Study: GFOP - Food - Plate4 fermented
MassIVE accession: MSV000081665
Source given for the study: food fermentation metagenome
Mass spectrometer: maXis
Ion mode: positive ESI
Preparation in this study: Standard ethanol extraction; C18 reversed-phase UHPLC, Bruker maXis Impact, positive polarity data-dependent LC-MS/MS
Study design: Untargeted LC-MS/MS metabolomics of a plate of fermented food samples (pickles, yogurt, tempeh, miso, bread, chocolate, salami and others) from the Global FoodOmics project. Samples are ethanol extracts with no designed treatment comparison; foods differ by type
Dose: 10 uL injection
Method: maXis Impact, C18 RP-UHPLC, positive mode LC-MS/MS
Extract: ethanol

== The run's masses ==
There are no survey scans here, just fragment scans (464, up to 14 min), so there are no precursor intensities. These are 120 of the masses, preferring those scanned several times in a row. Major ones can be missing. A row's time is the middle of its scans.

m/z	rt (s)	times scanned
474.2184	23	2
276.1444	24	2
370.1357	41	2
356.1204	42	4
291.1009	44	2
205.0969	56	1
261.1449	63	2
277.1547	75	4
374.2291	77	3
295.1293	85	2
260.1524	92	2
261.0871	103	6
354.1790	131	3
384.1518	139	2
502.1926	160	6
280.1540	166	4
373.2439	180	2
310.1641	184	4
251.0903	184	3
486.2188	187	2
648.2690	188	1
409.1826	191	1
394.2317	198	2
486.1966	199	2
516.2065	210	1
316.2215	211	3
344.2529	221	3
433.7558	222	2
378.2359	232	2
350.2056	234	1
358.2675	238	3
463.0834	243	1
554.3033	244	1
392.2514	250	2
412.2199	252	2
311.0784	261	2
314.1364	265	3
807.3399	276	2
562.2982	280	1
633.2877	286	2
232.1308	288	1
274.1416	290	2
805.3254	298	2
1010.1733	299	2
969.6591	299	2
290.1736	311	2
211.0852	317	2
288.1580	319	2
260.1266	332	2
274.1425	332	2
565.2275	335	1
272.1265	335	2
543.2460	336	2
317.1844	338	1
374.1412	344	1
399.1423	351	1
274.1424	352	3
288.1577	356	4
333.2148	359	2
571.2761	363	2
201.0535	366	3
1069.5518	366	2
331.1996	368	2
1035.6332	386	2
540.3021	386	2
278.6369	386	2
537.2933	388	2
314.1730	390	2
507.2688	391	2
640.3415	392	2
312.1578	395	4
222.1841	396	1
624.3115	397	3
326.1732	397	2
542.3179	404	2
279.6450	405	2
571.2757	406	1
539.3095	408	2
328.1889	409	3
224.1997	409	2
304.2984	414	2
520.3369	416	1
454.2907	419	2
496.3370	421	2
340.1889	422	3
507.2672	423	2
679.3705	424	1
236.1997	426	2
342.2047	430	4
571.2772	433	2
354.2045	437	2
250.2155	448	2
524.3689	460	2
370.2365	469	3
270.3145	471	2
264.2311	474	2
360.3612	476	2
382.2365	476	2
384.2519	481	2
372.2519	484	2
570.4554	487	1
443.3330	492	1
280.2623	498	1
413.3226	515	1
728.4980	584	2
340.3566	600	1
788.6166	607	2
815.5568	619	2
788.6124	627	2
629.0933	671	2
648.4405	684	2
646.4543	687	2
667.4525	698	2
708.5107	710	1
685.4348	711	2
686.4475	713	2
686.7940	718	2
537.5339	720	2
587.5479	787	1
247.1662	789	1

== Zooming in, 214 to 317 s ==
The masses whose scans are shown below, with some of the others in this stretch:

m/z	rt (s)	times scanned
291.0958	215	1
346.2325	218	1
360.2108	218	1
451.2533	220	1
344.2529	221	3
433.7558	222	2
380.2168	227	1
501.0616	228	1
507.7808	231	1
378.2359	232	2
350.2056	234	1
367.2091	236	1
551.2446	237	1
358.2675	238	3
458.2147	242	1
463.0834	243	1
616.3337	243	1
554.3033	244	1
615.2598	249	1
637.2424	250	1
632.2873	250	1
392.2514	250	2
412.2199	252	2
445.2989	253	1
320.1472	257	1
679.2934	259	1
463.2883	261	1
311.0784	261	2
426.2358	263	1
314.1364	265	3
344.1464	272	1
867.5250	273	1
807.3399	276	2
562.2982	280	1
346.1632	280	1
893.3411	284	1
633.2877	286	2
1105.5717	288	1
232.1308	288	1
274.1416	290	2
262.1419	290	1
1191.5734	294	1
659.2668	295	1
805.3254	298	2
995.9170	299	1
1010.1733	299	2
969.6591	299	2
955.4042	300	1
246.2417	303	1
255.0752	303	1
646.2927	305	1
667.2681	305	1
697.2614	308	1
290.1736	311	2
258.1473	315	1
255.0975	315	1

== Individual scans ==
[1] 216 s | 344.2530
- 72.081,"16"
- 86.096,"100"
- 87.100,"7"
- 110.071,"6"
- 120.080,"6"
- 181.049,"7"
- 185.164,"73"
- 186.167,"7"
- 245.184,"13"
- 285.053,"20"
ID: Ion C17H34N3O4+, likely [M+H]+ of C17H33N3O4; structure open. Class: Polypeptides.
Peak formulas, by exact mass:
  245.184: C12H25N2O3+
  185.164: C10H21N2O+
  181.049: C9H9O4+
  120.080: C8H10N+
  110.071: C5H8N3+
  86.096: C5H12N+
  72.081: C4H10N+
Candidates for C17H33N3O4 [M+H]+, with the chance of each:
  6% Val-Ile-Ile, CCC(C)C(NC(=O)C(NC(=O)C(N)C(C)C)C(C)CC)C(=O)O
  4% Val-Ile-Leu, CCC(C)C(NC(=O)C(N)C(C)C)C(=O)NC(CC(C)C)C(=O)O
  3% Val-Leu-Ile, CCC(C)C(NC(=O)C(CC(C)C)NC(=O)C(N)C(C)C)C(=O)O
  87% something else

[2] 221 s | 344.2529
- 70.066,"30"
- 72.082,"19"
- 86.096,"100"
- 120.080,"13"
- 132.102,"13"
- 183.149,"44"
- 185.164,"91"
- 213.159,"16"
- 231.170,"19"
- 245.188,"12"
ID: Ion C17H34N3O4+, likely [M+H]+ of C17H33N3O4; structure open.
Peak formulas, by exact mass:
  231.170: C11H23N2O3+
  213.159: C11H21N2O2+
  185.164: C10H21N2O+
  183.149: C10H19N2O+
  132.102: C6H14NO2+
  120.080: C8H10N+
  86.096: C5H12N+
  70.066: C4H8N+

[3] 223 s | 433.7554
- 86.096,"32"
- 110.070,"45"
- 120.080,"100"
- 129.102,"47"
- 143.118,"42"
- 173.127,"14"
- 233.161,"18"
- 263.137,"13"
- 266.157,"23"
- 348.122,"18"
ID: Low-mass fragments fit 86.096 C5H12N+. Possible markers: 86.096 (leucine or isoleucine immonium).

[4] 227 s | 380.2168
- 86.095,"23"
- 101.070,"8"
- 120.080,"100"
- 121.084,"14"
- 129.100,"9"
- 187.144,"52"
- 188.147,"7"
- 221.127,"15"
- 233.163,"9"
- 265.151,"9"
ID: [M+H]+ of C19H29N3O5; a weak lead is Thr-Leu-Phe, CC(C)CC(NC(=O)C(N)C(C)O)C(=O)NC(Cc1ccccc1)C(=O)O or something close to it.
Peak formulas, by exact mass:
  233.163: C14H21N2O+
  221.127: C12H17N2O2+
  187.144: C9H19N2O2+
  120.080: C8H10N+
  101.070: C4H9N2O+
  86.095: C5H12N+
Candidates for C19H29N3O5 [M+H]+, with the chance of each:
  9% Thr-Leu-Phe, CC(C)CC(NC(=O)C(N)C(C)O)C(=O)NC(Cc1ccccc1)C(=O)O
  6% Thr-Phe-Leu, CC(C)CC(NC(=O)C(Cc1ccccc1)NC(=O)C(N)C(C)O)C(=O)O
  4% Thr-Phe-Ile, CCC(C)C(NC(=O)C(Cc1ccccc1)NC(=O)C(N)C(C)O)C(=O)O
  4% Thr-Ile-Phe, CCC(C)C(NC(=O)C(N)C(C)O)C(=O)NC(Cc1ccccc1)C(=O)O
  77% something else

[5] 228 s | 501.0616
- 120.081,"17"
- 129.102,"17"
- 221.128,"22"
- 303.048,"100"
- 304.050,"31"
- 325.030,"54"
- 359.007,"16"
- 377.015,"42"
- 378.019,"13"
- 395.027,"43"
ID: Formula candidates: C19H21N2O10S2+ 0.10. Losses from the precursor: C6H8O6 to 325.030. Low-mass fragments fit 129.102 C6H13N2O+, 120.081 C8H10N+. Possible markers: 120.081 (phenylalanine immonium).

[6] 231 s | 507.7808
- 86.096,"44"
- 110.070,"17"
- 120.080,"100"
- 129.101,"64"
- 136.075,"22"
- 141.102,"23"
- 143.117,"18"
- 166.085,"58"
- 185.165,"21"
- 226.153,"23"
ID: Low-mass fragments fit 120.080 C8H10N+, 86.096 C5H12N+. Possible markers: 120.080 (phenylalanine immonium), 86.096 (leucine or isoleucine immonium).

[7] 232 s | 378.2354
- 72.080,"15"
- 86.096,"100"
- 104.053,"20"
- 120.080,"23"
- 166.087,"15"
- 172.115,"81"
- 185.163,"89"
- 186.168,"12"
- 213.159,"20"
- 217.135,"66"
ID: [M+H]+ of C20H31N3O4; a weak lead is Val-Leu-Phe, CC(C)CC(NC(=O)C(N)C(C)C)C(=O)NC(Cc1ccccc1)C(=O)O or something close to it. Class: Polypeptides.
Peak formulas, by exact mass:
  213.159: C11H21N2O2+
  185.163: C10H21N2O+
  166.087: C9H12NO2+
  120.080: C8H10N+
  86.096: C5H12N+
  72.080: C4H10N+

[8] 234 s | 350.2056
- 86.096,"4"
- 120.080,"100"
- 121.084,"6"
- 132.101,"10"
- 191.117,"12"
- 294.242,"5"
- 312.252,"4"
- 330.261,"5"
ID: Ion C18H28N3O4+, likely [M+H]+ of C18H27N3O4; structure open.
Peak formulas, by exact mass:
  191.117: C11H15N2O+
  132.101: C6H14NO2+
  120.080: C8H10N+
  86.096: C5H12N+
Candidates for C18H27N3O4 [M+H]+, with the chance of each:
  10% Phe-Ala-Ile, CCC(C)C(NC(=O)C(C)NC(=O)C(N)Cc1ccccc1)C(=O)O
  5% Ala-Phe-Leu, CC(C)CC(NC(=O)C(Cc1ccccc1)NC(=O)C(C)N)C(=O)O
  85% something else

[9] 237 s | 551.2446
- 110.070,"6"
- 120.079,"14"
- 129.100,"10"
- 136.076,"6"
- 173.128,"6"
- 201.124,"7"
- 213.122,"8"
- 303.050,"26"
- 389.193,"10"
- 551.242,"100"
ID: Losses from the precursor: C6H10O5 to 389.193. Low-mass fragments fit 136.076 C8H10NO+. Possible markers: 136.076 (tyrosine immonium).

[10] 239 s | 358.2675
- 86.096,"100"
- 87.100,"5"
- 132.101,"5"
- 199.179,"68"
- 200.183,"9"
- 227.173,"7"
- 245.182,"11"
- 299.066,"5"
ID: Ion C18H36N3O4+, likely [M+H]+ of C18H35N3O4; structure open.
Peak formulas, by exact mass:
  227.173: C12H23N2O2+
  199.179: C11H23N2O+
  132.101: C6H14NO2+
  86.096: C5H12N+
Candidates for C18H35N3O4 [M+H]+, with the chance of each:
  15% Leu-leu-leu, CC(C)CC(N)C(=O)NC(CC(C)C)C(=O)NC(CC(C)C)C(=O)O
  4% Ile-Ile-Ile, CCC(C)C(N)C(=O)NC(C(=O)NC(C(=O)O)C(C)CC)C(C)CC
  81% something else

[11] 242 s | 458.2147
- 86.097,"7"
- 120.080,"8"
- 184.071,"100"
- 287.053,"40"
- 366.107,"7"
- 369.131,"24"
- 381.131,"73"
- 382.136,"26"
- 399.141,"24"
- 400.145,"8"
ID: Losses from the precursor: C3H9N to 399.141. Low-mass fragments fit 120.080 C8H10N+, 86.097 C5H12N+.

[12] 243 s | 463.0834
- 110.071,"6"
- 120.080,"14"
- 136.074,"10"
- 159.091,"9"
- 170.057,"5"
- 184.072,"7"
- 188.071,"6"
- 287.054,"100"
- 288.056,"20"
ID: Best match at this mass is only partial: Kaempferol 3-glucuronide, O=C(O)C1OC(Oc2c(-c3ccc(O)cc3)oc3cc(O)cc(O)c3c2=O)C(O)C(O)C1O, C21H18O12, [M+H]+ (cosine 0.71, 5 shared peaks). Losses from the precursor: C6H8O6 to 287.054. Low-mass fragments fit 120.080 C8H10N+.

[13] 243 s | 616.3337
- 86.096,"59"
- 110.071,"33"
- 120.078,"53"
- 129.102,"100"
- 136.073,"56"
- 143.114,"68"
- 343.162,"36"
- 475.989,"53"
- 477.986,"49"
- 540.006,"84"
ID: Low-mass fragments fit 86.096 C5H12N+. Possible markers: 86.096 (leucine or isoleucine immonium).

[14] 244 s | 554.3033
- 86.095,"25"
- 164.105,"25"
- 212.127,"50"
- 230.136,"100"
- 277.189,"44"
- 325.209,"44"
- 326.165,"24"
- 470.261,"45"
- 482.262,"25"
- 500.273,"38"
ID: Losses from the precursor: 3 H2O to 500.273. Low-mass fragments fit 86.095 C5H12N+. Possible markers: 86.095 (leucine or isoleucine immonium).

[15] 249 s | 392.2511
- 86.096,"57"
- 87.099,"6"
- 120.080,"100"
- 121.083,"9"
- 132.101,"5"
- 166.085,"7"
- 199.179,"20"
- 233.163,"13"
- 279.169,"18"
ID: Ion C21H34N3O4+, likely [M+H]+ of C21H33N3O4; structure open.
Peak formulas, by exact mass:
  279.169: C15H23N2O3+
  233.163: C14H21N2O+
  199.179: C11H23N2O+
  166.085: C9H12NO2+
  132.101: C6H14NO2+
  120.080: C8H10N+
  86.096: C5H12N+
Candidates for C21H33N3O4 [M+H]+, with the chance of each:
  14% Leu-Leu-Phe, CC(C)CC(N)C(=O)NC(CC(C)C)C(=O)NC(Cc1ccccc1)C(=O)O
  5% Ile-Leu-Phe, CCC(C)C(N)C(=O)NC(CC(C)C)C(=O)NC(Cc1ccccc1)C(=O)O
  4% Ile-Ile-Phe, CCC(C)C(N)C(=O)NC(C(=O)NC(Cc1ccccc1)C(=O)O)C(C)CC
  3% Leu-Ile-Phe, CCC(C)C(NC(=O)C(N)CC(C)C)C(=O)NC(Cc1ccccc1)C(=O)O
  74% something else

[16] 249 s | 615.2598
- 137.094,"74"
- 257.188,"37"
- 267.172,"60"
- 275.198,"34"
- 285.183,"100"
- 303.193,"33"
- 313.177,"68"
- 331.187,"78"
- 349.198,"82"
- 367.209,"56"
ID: Ion C29H43O14+, likely [M+H]+ of C29H42O14; structure open.
Peak formulas, by exact mass:
  367.209: C20H31O6+
  349.198: C20H29O5+
  331.187: C20H27O4+
  313.177: C20H25O3+
  303.193: C19H27O3+
  285.183: C19H25O2+
  275.198: C18H27O2+
  267.172: C19H23O+
  257.188: C18H25O+
  137.094: C9H13O+

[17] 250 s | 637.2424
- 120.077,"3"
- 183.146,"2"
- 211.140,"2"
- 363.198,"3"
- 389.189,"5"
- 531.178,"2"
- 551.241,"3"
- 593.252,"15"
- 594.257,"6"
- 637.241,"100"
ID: Comes out with scan 16, and together they fit one molecule, C29H42O14, as [M+H]+ there and [M+Na]+ here. From this scan alone: Losses from the precursor: CO2 to 593.252, C3H2O3 to 551.241.

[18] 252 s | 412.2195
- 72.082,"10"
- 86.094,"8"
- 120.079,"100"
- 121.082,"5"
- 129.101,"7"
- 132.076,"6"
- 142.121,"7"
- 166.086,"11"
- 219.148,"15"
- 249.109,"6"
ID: Ion C23H30N3O4+, likely [M+H]+ of C23H29N3O4; structure open.
Peak formulas, by exact mass:
  219.148: C13H19N2O+
  166.086: C9H12NO2+
  142.121: C8H16NO+
  132.076: C4H10N3O2+
  129.101: C6H13N2O+
  120.079: C8H10N+
Candidates for C23H29N3O4 [M+H]+, with the chance of each:
  22% Val-Phe-Phe, CC(C)C(N)C(=O)NC(Cc1ccccc1)C(=O)NC(Cc1ccccc1)C(=O)O
  7% Phe-Val-Phe, CC(C)C(NC(=O)C(N)Cc1ccccc1)C(=O)NC(Cc1ccccc1)C(=O)O
  71% something else

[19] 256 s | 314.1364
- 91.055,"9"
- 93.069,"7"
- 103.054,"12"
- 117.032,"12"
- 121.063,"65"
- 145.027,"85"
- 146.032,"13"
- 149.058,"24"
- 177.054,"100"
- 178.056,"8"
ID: [M+H]+ of feruloyltyramine (C18H19NO4); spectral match. c1(CCNC(=O)C=Cc2ccc(O)c(OC)c2)ccc(O)cc1. Compound class: Benzenoids / Phenols.
Peak formulas, by exact mass:
  177.054: C10H9O3+ feruloyl acylium
  149.058: C9H9O2+ from *C=Cc1ccc(O)c(OC)c1
  145.027: C9H5O2+
  121.063: C8H9O+ from *CCc1ccc(O)cc1
  117.032: C8H5O+
  103.054: C8H7+
  93.069: C7H9+
  91.055: C7H7+ benzyl/tropylium

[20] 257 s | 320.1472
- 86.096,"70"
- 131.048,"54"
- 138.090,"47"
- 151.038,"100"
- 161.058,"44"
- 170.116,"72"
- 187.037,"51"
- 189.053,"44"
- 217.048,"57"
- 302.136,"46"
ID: [M+H]+ of C17H21NO5; best candidate, uncertain: O=C(C=CC(O)C(O)c1ccc2c(c1)OCO2)N1CCCCC1. Class: Benzodioxoles.
Peak formulas, by exact mass:
  302.136: C17H20NO4+
  217.048: C12H9O4+
  189.053: C11H9O3+
  187.037: C11H7O3+
  170.116: C9H16NO2+
  161.058: C10H9O2+
  151.038: C8H7O3+
  138.090: C8H12NO+
  131.048: C9H7O+
  86.096: C5H12N+
Candidates for C17H21NO5 [M+H]+, with the chance of each:
  56% O=C(C=CC(O)C(O)c1ccc2c(c1)OCO2)N1CCCCC1
  8% O=C(C(O)C(O)C=Cc1ccc2c(c1)OCO2)N1CCCCC1
  36% something else

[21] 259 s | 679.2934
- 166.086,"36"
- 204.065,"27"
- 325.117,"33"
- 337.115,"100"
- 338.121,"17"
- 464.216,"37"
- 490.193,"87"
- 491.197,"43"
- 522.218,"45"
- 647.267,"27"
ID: [M+H]+ of C35H42N4O10; best candidate, uncertain: Hv-NCC-1, COC(=O)C1C(=O)c2c([nH]c(Cc3[nH]c(C=O)c(C)c3CCO)c2C)C1c1[nH]c(CC2NC(=O)C(C(O)CO)=C2C)c(C)c1CCC(=O)O. Class: Tetrapyrroles and derivatives.
Peak formulas, by exact mass:
  647.267: C34H39N4O9+
  490.193: C27H28N3O6+
  325.117: C18H17N2O4+
  204.065: C11H10NO3+
  166.086: C9H12NO2+
Candidates for C35H42N4O10 [M+H]+, with the chance of each:
  68% Hv-NCC-1, COC(=O)C1C(=O)c2c([nH]c(Cc3[nH]c(C=O)c(C)c3CCO)c2C)C1c1[nH]c(CC2NC(=O)C(C(O)CO)=C2C)c(C)c1CCC(=O)O
  32% something else

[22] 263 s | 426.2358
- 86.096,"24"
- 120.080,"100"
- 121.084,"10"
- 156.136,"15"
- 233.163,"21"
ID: Ion C24H32N3O4+, likely [M+H]+ of C24H31N3O4; structure open.
Peak formulas, by exact mass:
  233.163: C14H21N2O+
  120.080: C8H10N+
  86.096: C5H12N+
Candidates for C24H31N3O4 [M+H]+, with the chance of each:
  25% Phe-Leu-Phe, CC(C)CC(NC(=O)C(N)Cc1ccccc1)C(=O)NC(Cc1ccccc1)C(=O)O
  14% Leu-Phe-Phe, CC(C)CC(N)C(=O)NC(Cc1ccccc1)C(=O)NC(Cc1ccccc1)C(=O)O
  4% Phe-Phe-Leu, CC(C)CC(NC(=O)C(Cc1ccccc1)NC(=O)C(N)Cc1ccccc1)C(=O)O
  3% Phe-Ile-Phe, CCC(C)C(NC(=O)C(N)Cc1ccccc1)C(=O)NC(Cc1ccccc1)C(=O)O
  54% something else

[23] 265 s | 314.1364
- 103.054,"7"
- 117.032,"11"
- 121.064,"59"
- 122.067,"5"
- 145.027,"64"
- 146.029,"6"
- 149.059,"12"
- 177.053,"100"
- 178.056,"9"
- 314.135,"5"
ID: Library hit: feruloyltyramine; C18H19NO4; [M+H]+; C(CNC(=O)C=Cc1ccc(O)c(OC)c1)c1ccc(O)cc1.
Peak formulas, by exact mass:
  314.135: C18H20NO4+ (precursor)
  177.053: C10H9O3+ feruloyl acylium
  149.059: C9H9O2+ from *C=Cc1ccc(O)c(OC)c1
  145.027: C9H5O2+
  121.064: C8H9O+ from *CCc1ccc(O)cc1
  117.032: C8H5O+
  103.054: C8H7+

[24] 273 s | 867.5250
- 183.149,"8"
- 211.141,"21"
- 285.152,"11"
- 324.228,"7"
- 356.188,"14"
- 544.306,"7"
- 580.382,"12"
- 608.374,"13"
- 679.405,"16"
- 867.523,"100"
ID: Unassigned.

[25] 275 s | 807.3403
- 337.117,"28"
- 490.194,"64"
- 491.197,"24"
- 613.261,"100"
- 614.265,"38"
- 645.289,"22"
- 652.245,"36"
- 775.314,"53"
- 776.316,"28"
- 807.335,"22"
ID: Ion C41H51N4O13+, likely [M+H]+ of C41H50N4O13; structure open. Class: Tetrapyrroles and derivatives.
Peak formulas, by exact mass:
  807.335: C41H51N4O13+ (precursor)
  775.314: C40H47N4O12+
  652.245: C33H38N3O11+
  645.289: C35H41N4O8+
Candidates for C41H50N4O13 [M+H]+, with the chance of each:
  50% C=CC1=C(C)C(Cc2[nH]c(C3c4[nH]c(Cc5[nH]c(C=O)c(C)c5CCOC5OC(CO)C(O)C(O)C5O)c(C)c4C(=O)C3C(=O)OC)c(CCC(=O)O)c2C)NC1=O
  50% something else

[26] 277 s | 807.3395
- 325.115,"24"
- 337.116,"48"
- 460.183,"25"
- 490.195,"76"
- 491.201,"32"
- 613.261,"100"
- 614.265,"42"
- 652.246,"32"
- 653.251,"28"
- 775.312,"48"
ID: [M+H]+ of C41H50N4O13; a weak lead is C=CC1=C(C)C(Cc2[nH]c(C3c4[nH]c(Cc5[nH]c(C=O)c(C)c5CCOC5OC(CO)C(O)C(O)C5O)c(C)c4C(=O)C3C(=O)OC)c(CCC(=O)O)c2C)NC1=O or something close to it. Class: Tetrapyrroles and derivatives.
Peak formulas, by exact mass:
  775.312: C40H47N4O12+
  490.195: C27H28N3O6+
  460.183: C26H26N3O5+
  325.115: C18H17N2O4+

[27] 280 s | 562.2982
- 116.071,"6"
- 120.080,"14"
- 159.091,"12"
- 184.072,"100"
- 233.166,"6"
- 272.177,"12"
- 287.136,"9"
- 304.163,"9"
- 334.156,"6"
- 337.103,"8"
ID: Low-mass fragments fit 159.091 C10H11N2+, 116.071 C5H10NO2+.

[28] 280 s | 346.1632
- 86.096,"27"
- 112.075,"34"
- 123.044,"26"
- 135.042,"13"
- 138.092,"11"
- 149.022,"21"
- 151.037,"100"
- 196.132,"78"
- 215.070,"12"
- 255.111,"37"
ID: Ion C19H24NO5+, likely [M+H]+ of C19H23NO5; structure open.
Peak formulas, by exact mass:
  215.070: C13H11O3+
  196.132: C11H18NO2+
  149.022: C8H5O3+
  138.092: C8H12NO+
  135.042: C8H7O2+
  123.044: C7H7O2+
  112.075: C6H10NO+
  86.096: C5H12N+
Candidates for C19H23NO5 [M+H]+, with the chance of each:
  17% O=C(C=CC=CC(O)C(O)c1ccc2c(c1)OCO2)N1CCCCC1 (in silico)
  83% something else

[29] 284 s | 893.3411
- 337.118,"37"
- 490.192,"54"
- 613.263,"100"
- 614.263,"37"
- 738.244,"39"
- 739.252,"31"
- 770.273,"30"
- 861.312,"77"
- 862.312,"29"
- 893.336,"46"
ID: Ion C44H53N4O16+, likely [M+H]+ of C44H52N4O16; structure open.
Peak formulas, by exact mass:
  893.336: C44H53N4O16+ (precursor)
  861.312: C43H49N4O15+
  739.252: C38H43O15+
  738.244: C36H40N3O14+
Candidates for C44H52N4O16 [M+H]+, with the chance of each:
  15% C=CC1=C(C)C(Cc2[nH]c(C3c4[nH]c(Cc5[nH]c(C=O)c(C)c5CCOC5OC(COC(=O)CC(=O)O)C(O)C(O)C5O)c(C)c4C(=O)C3C(=O)OC)c(CCC(=O)O)c2C)NC1=O (in silico)
  85% something else

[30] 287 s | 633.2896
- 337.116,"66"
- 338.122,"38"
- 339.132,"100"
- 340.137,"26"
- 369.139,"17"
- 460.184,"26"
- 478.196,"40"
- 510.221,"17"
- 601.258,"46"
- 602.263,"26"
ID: [M+H]+ of C34H40N4O8; best candidate, uncertain: C=CC1=C(C)C(Cc2[nH]c(C3c4[nH]c(CC5NC(=O)C(C)=C5CCO)c(C)c4C(=O)C3C(=O)OC)c(CCC(=O)O)c2C)NC1=O. Class: Tetrapyrroles and derivatives.
Peak formulas, by exact mass:
  601.258: C33H37N4O7+
  510.221: C27H32N3O7+
  460.184: C26H26N3O5+
  369.139: C15H21N4O7+
  339.132: C19H19N2O4+
  338.122: C16H20NO7+
  337.116: C19H17N2O4+
Candidates for C34H40N4O8 [M+H]+, with the chance of each:
  66% C=CC1=C(C)C(Cc2[nH]c(C3c4[nH]c(CC5NC(=O)C(C)=C5CCO)c(C)c4C(=O)C3C(=O)OC)c(CCC(=O)O)c2C)NC1=O
  34% something else

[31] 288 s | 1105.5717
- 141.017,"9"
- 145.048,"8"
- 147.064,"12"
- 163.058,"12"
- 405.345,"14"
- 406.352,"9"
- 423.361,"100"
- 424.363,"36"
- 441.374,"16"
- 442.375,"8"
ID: Ion C54H89O23+, likely [M+H]+ of C54H88O23; structure open. Class: Prenol lipids.
Peak formulas, by exact mass:
  441.374: C30H49O2+
  423.361: C30H47O+
  147.064: C6H11O4+
  145.048: C6H9O4+
  141.017: C6H5O4+
Candidates for C54H88O23 [M+H]+, with the chance of each:
  9% Primulic acid, CC1OC(OC2C(OC3CCC4(C)C(CCC5(C)C4CC=C4C6CC(C)(C)CCC6(CO)C(O)CC45C)C3(C)C)OC(C(=O)O)C(OC3OC(COC4OC(CO)C(O)C(O)C4O)C(O)C(O)C3O)C2O)C(O)C(O)C1O
  7% CC1OC(OC2C(OC3OC(CO)C(O)C(O)C3OC3OC(CO)C(O)C(O)C3O)OC(C(=O)OC3CCC4(C)C(CCC5(C)C4CC=C4C6CC(C)(C)CCC6(CO)C(O)CC45C)C3(C)C)C(O)C2O)C(O)C(O)C1O
  5% CC1OC(OC2C(OC3C(OC4C(OC5CCC6(C)C(CCC7(C)C6CC=C6C8CC(C)(C)CC(O)C8(C)CCC67C)C5(C)CO)OC(C(=O)O)C(O)C4O)OC(CO)C(O)C3O)OC(CO)C(O)C2O)C(O)C(O)C1O
  5% Comploside II, CC1OC(OC2C(OC3C(OC4CCC5(C)C(CCC6(C)C5CC=C5C7CC(C)(C)CC(OC8OC(CO)C(O)C(O)C8O)C7(C)CCC56C)C4(C)CO)OC(C(=O)O)C(O)C3O)OC(CO)C(O)C2O)C(O)C(O)C1O
  74% something else

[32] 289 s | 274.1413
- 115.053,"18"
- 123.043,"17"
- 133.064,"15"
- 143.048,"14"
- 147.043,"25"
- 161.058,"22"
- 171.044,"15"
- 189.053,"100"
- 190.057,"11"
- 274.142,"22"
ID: [M+H]+ of C16H19NO3; best candidate, uncertain: O=C(C=CC=Cc1ccc(O)c(O)c1)N1CCCCC1.
Peak formulas, by exact mass:
  274.142: C16H20NO3+ (precursor)
  189.053: C11H9O3+
  171.044: C11H7O2+
  161.058: C10H9O2+
  147.043: C9H7O2+
  143.048: C10H7O+
  133.064: C9H9O+
  123.043: C7H7O2+
  115.053: C9H7+
Candidates for C16H19NO3 [M+H]+, with the chance of each:
  65% O=C(C=CC=Cc1ccc(O)c(O)c1)N1CCCCC1
  3% O=C(C=CC=Cc1cccc(O)c1O)N1CCCCC1 (in silico)
  32% something else

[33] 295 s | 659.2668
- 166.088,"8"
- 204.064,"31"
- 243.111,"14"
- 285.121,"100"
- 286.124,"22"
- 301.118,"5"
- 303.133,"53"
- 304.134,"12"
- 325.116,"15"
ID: Ion C35H39N4O9+, likely [M+H]+ of C35H38N4O9; structure open. Class: Tetrapyrroles and derivatives.
Peak formulas, by exact mass:
  325.116: C18H17N2O4+
  303.133: C16H19N2O4+
  301.118: C16H17N2O4+
  285.121: C16H17N2O3+
  243.111: C14H15N2O2+
  204.064: C11H10NO3+
Candidates for C35H38N4O9 [M+H]+, with the chance of each:
  20% COC(=O)C1C(=O)c2c([nH]c(Cc3[nH]c(C=O)c(C)c3CCO)c2C)C1c1[nH]c(C=C2NC(=O)C(C3CO3)=C2C)c(C)c1CCC(=O)O (in silico)
  80% something else

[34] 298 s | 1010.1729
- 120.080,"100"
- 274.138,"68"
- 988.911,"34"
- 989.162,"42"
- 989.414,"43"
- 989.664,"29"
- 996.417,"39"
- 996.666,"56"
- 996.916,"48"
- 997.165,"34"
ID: Low-mass fragments fit 120.080 C8H10N+. Possible markers: 120.080 (phenylalanine immonium).

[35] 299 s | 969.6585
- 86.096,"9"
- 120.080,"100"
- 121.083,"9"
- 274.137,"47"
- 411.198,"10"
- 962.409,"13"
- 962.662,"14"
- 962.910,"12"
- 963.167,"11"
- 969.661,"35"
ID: Low-mass fragments fit 120.080 C8H10N+, 86.096 C5H12N+. Possible markers: 120.080 (phenylalanine immonium).

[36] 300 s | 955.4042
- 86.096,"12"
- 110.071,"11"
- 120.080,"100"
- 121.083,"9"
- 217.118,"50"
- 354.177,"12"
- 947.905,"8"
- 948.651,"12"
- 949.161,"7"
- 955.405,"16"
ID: Low-mass fragments fit 120.080 C8H10N+, 86.096 C5H12N+. Possible markers: 120.080 (phenylalanine immonium).

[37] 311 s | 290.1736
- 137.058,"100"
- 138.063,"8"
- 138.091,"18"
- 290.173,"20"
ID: The ion is C17H24NO3+. Class: Phenols.
Peak formulas, by exact mass:
  290.173: C17H24NO3+ (precursor)
  138.091: C8H12NO+
  137.058: C8H9O2+

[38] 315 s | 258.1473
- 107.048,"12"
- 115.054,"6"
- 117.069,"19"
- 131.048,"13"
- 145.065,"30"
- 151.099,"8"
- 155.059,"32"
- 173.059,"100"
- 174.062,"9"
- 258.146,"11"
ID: The ion is C16H20NO2+.
Peak formulas, by exact mass:
  258.146: C16H20NO2+ (precursor)
  173.059: C11H9O2+
  145.065: C10H9O+
  131.048: C9H7O+
  117.069: C9H9+
  115.054: C9H7+
  107.048: C7H7O+

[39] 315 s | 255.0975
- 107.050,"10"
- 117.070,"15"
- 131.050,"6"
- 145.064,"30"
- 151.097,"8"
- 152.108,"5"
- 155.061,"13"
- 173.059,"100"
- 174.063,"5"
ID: Best ion formula, uncertain: C14H16NaO3+. Another ion of the same compound would help confirm this.
Peak formulas, by exact mass:
  173.059: C11H9O2+
  145.064: C10H9O+
  117.070: C9H9+

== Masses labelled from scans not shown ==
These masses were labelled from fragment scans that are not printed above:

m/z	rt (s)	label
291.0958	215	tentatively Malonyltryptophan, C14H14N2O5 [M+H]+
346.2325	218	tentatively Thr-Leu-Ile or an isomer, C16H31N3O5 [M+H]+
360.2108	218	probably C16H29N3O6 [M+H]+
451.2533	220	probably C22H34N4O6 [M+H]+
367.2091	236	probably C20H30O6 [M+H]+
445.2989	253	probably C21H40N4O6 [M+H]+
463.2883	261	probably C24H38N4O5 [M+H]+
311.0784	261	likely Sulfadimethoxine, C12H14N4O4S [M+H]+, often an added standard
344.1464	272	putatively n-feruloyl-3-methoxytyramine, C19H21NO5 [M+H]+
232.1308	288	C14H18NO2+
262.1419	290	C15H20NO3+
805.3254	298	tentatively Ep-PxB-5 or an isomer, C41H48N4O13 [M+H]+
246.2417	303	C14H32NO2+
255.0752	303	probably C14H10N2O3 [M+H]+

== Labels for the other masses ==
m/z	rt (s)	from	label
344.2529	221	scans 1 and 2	probably C17H33N3O4 [M+H]+
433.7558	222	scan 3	unknown
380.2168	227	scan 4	tentatively Thr-Leu-Phe or an isomer, C19H29N3O5 [M+H]+
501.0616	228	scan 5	unknown
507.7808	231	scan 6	unknown
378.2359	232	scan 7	tentatively Val-Leu-Phe or an isomer, C20H31N3O4 [M+H]+
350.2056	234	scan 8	probably C18H27N3O4 [M+H]+
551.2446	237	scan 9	unknown
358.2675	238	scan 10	probably C18H35N3O4 [M+H]+
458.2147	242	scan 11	unknown
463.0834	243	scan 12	unknown
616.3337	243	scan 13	unknown
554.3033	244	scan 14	unknown
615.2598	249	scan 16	probably C29H42O14 [M+H]+
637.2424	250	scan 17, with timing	probably [M+Na]+ of the molecule that gives 615.2598 (C29H42O14)
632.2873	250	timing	probably [M+NH4]+ of the molecule that gives 615.2598 (C29H42O14)
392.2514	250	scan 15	probably C21H33N3O4 [M+H]+
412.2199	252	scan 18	probably C23H29N3O4 [M+H]+
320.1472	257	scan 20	tentatively O=C(C=CC(O)C(O)c1ccc2c(c1)OCO2)N1CCCCC1, C17H21NO5 [M+H]+
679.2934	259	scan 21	tentatively Hv-NCC-1, C35H42N4O10 [M+H]+
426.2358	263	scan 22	probably C24H31N3O4 [M+H]+
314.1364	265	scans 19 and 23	putatively feruloyltyramine, C18H19NO4 [M+H]+
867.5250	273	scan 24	unknown
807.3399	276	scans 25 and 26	tentatively C=CC1=C(C)C(Cc2[nH]c(C3c4[nH]c(Cc5[nH]c(C=O)c(C)c5CCOC5OC(CO)C(O)C(O)C5O)c(C)c4C(=O)C3C(=O)OC)c(CCC(=O)O)c2C)NC1=O or an isomer, C41H50N4O13 [M+H]+
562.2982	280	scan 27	unknown
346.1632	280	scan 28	probably C19H23NO5 [M+H]+
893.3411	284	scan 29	probably C44H52N4O16 [M+H]+
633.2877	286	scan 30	tentatively C=CC1=C(C)C(Cc2[nH]c(C3c4[nH]c(CC5NC(=O)C(C)=C5CCO)c(C)c4C(=O)C3C(=O)OC)c(CCC(=O)O)c2C)NC1=O, C34H40N4O8 [M+H]+
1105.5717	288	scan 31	probably C54H88O23 [M+H]+
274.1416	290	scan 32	tentatively O=C(C=CC=Cc1ccc(O)c(O)c1)N1CCCCC1, C16H19NO3 [M+H]+
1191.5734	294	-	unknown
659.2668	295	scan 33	probably C35H38N4O9 [M+H]+
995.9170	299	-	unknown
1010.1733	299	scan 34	unknown
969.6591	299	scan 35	unknown
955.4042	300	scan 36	unknown
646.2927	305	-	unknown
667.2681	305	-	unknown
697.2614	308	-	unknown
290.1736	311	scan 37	C17H24NO3+
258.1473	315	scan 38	C16H20NO2+
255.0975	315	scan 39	tentatively C14H16NaO3+

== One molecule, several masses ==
- At 249 s, 3 masses probably come from one molecule, C29H42O14: 615.2598 [M+H]+, 637.2424 [M+Na]+ and 632.2873 [M+NH4]+.